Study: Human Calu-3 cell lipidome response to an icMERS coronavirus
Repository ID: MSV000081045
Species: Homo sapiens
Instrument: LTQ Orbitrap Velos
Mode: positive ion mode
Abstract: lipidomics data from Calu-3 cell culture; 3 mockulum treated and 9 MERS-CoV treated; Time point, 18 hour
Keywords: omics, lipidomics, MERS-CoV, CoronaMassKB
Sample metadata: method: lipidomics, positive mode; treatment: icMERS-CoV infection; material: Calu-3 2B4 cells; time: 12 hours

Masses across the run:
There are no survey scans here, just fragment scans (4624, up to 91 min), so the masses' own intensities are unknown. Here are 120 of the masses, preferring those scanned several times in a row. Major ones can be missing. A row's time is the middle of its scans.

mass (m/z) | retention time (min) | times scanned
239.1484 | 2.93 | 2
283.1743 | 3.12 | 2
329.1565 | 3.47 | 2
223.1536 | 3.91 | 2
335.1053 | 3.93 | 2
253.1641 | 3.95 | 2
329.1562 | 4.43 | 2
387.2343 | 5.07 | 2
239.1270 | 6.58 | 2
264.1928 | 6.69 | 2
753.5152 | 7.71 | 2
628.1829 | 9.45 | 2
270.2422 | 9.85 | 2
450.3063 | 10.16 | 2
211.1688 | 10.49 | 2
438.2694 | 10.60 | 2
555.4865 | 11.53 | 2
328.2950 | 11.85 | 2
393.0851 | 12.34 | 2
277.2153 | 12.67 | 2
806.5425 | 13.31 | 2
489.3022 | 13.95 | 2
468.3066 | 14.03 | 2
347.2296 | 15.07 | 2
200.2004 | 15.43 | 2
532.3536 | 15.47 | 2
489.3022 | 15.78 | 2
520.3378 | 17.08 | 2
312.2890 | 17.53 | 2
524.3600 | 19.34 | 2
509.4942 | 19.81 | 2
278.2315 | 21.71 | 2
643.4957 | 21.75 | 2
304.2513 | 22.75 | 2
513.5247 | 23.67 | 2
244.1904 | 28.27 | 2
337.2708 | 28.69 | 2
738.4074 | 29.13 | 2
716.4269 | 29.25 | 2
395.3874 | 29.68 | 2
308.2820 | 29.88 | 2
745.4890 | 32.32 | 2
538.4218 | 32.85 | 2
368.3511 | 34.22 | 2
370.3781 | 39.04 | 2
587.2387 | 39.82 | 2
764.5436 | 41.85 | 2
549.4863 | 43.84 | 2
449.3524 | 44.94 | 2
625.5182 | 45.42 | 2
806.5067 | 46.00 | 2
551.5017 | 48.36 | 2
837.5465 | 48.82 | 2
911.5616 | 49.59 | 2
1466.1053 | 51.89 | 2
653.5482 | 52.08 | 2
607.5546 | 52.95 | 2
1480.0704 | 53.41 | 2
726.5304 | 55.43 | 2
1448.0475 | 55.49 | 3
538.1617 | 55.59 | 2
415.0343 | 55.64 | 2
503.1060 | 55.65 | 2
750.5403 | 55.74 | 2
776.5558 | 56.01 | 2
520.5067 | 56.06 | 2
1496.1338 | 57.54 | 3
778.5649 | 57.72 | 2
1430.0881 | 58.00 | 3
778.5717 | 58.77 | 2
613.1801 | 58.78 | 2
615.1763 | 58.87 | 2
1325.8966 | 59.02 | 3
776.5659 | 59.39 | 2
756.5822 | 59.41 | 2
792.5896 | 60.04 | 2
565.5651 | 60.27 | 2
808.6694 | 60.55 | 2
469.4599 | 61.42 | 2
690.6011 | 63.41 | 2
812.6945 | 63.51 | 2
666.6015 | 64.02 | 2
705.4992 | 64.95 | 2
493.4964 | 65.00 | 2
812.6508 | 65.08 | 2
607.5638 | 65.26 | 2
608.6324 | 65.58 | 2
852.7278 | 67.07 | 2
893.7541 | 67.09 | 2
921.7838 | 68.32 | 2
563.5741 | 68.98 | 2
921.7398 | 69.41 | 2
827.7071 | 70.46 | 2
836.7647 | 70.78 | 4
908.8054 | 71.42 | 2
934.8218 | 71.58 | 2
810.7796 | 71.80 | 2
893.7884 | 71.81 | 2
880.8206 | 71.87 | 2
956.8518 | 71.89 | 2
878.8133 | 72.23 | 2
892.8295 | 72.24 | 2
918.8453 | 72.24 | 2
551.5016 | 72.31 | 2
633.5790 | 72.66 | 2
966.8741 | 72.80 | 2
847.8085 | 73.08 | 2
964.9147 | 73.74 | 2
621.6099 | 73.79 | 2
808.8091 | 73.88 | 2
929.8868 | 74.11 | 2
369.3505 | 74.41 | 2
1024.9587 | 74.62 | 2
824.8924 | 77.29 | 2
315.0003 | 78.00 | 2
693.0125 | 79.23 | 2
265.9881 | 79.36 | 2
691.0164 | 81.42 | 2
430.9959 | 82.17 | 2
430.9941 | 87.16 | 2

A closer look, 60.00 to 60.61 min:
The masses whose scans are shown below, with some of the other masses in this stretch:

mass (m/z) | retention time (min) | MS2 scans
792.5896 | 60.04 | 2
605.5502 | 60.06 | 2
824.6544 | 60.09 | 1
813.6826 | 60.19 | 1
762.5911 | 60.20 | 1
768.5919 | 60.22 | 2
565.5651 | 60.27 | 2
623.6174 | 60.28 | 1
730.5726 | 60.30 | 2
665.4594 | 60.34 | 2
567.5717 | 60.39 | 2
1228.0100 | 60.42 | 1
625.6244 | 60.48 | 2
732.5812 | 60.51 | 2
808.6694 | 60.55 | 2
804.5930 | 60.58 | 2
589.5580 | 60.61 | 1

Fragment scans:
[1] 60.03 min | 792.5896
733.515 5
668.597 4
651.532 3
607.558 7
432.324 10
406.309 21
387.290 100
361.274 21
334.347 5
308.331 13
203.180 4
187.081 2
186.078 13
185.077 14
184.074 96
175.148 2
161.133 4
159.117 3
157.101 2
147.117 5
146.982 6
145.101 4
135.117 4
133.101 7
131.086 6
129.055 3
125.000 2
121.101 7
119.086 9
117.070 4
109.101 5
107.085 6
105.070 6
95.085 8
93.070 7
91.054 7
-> Ion formula probably C46H83NO7P+. Confidence 0.80. Class: Glycerophospholipids.
Assigned peaks: 91.054: C7H7+; 93.070: C7H9+; 95.085: C7H11+; 105.070: C8H9+; 107.085: C8H11+; 109.101: C8H13+; 119.086: C9H11+; 121.101: C9H13+; 131.086: C10H11+; 133.101: C10H13+; 135.117: C10H15+; 147.117: C11H15+; 184.074: C5H15NO4P+; 203.180: C15H23+; 308.331: C21H42N+; 334.347: C23H44N+; 361.274: C23H37O3+; 387.290: C25H39O3+; 406.309: C21H45NO4P+; 432.324: C23H47NO4P+; 668.597: C44H78NO3+; 733.515: C43H74O7P+ loss of C3H9N

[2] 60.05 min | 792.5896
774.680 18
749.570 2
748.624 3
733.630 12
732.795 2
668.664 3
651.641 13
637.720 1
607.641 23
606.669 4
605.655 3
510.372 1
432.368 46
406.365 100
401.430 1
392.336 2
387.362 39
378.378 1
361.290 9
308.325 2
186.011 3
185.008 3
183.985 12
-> Ion formula probably C46H83NO7P+. A better scan would help confirm this.

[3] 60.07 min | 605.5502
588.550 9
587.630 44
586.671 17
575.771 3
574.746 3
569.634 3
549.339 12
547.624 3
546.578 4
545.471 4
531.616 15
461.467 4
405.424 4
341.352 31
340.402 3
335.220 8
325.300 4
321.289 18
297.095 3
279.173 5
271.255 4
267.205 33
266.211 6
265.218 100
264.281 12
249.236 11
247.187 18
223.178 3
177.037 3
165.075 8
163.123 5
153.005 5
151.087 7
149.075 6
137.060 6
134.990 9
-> The ion is C39H73O4+. A better scan would help confirm this.

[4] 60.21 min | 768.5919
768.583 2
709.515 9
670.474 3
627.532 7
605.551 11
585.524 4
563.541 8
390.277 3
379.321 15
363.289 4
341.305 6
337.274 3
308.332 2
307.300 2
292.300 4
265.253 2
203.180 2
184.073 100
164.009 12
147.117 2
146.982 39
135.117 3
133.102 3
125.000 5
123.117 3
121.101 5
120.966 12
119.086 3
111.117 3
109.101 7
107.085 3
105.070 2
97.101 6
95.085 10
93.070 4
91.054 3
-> By mass alone: 109.101 C8H13+, 97.101 C7H13+, 95.085 C7H11+.

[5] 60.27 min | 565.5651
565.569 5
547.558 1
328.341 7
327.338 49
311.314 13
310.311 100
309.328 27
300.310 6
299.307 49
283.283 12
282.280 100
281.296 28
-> [M+H]+ of C36H72N2O2; probably N-[2-(hexadecanoylamino)ethyl]octadecanamide, CCCCCCCCCCCCCCCCCC(=O)NCCNC(=O)CCCCCCCCCCCCCCC or a near isomer. Confidence 0.73.
Assigned peaks: 281.296: C18H37N2+; 282.280: C18H36NO+; 299.307: C18H39N2O+; 309.328: C20H41N2+; 310.311: C20H40NO+; 327.338: C20H43N2O+; 565.569: C36H73N2O2+ (precursor)

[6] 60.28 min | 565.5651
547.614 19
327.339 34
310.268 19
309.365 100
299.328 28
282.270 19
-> The ion is C36H73N2O2+. A better scan would help confirm this. Some main peaks are unassigned, so the spectrum may be mixed.

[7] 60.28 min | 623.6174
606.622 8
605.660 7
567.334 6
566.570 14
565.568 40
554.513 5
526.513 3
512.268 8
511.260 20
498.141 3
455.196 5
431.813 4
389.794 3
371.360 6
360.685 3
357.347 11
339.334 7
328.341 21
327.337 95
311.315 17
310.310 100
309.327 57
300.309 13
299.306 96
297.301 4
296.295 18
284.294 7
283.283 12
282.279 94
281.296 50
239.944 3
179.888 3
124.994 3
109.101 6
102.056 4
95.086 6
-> Ion formula probably C38H79N4O2+. A better scan would help confirm this. Confidence 0.70.
Assigned peaks: 95.086: C7H11+; 109.101: C8H13+; 281.296: C18H37N2+; 282.279: C18H36NO+; 284.294: C18H38NO+; 296.295: C19H38NO+; 299.306: C18H39N2O+; 309.327: C20H41N2+; 310.310: C20H40NO+; 327.337: C20H43N2O+; 357.347: C21H45N2O2+; 565.568: C36H73N2O2+ loss of C2H6N2
Chance of each structure for C38H78N4O2 [M+H]+: 0.27 CCCCCCCCCCCCCCCC(=O)NCCNCCNCCNC(=O)CCCCCCCCCCCCCCC; 0.73 other

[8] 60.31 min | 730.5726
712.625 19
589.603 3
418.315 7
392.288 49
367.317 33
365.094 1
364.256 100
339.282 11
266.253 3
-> The ion is C41H81NO7P+. A better scan would help confirm this. Some main peaks are unassigned, so the spectrum may be mixed.

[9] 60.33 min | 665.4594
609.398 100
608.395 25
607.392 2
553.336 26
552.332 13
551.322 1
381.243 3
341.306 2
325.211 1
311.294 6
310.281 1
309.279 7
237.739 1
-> Precursor loses C4H8 to 609.398. Ranked ion formulas (unconfirmed): C38H65O9+, score 0.76. The first would be C38H64O9 as [M+H]+. Under C38H65O9+: assigned ions: 609.398 C34H57O9+, 553.336 C30H49O9+, 311.294 C20H39O2+, 309.279 C20H37O2+.

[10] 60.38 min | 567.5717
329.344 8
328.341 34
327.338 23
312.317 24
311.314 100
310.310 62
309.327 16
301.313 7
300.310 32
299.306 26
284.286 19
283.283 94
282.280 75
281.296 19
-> The ion is C36H73N2O2+. The selected precursor is its M+2 isotope peak.

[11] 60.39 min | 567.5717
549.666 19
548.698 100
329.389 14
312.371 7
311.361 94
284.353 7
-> Ion formula probably C36H73N2O2+. The selected precursor is its M+2 isotope peak.

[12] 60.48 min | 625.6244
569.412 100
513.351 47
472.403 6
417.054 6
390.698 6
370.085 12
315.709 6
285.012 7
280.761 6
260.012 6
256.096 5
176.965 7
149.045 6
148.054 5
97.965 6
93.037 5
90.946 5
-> Reads as inorganic or metal-containing ion. A better scan would help confirm this. Confidence 0.78.

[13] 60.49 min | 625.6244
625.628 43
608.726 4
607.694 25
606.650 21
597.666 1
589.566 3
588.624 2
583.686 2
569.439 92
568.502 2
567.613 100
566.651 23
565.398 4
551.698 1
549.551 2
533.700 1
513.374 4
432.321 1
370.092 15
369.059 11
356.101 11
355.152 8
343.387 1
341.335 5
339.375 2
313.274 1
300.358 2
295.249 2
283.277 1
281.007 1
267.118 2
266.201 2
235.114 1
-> Reads as inorganic or metal-containing ion. A better scan would help confirm this. Confidence 0.78.

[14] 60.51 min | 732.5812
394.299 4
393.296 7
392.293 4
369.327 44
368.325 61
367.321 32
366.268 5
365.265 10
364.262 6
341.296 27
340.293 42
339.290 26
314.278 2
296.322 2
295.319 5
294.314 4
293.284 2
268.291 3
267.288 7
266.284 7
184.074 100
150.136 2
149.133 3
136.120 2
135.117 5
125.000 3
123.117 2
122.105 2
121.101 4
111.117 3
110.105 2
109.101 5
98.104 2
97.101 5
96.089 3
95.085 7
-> By mass alone: 109.101 C8H13+, 97.101 C7H13+, 95.085 C7H11+.

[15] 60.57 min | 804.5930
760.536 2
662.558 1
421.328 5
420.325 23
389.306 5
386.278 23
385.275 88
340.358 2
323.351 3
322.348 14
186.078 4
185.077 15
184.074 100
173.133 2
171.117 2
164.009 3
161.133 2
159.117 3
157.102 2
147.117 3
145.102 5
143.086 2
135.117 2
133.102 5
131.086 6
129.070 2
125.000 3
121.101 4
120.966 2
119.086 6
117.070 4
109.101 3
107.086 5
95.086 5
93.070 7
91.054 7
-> By mass alone: 131.086 C10H11+, 119.086 C9H11+, 93.070 C7H9+, 91.054 C7H7+.

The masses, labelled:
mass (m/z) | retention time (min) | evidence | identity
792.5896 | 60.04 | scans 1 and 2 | tentatively C46H83NO7P+
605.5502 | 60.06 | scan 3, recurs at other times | probably C39H73O4+ (perhaps background, or a peak's tail)
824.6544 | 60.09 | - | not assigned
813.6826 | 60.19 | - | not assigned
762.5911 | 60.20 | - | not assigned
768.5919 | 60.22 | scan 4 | not assigned
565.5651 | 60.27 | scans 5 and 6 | likely N-[2-(hexadecanoylamino)ethyl]octadecanamide or an isomer, C36H72N2O2 [M+H]+, usually a lab contaminant
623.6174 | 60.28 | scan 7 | tentatively C38H79N4O2+
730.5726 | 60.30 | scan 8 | probably C41H81NO7P+ (the spectrum may be mixed)
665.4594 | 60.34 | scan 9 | not assigned
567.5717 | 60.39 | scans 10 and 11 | perhaps an isotope peak of C36H73N2O2+
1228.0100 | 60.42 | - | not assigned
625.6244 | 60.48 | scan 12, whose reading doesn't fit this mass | not assigned
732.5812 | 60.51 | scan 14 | not assigned
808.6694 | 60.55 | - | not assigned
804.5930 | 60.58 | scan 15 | not assigned
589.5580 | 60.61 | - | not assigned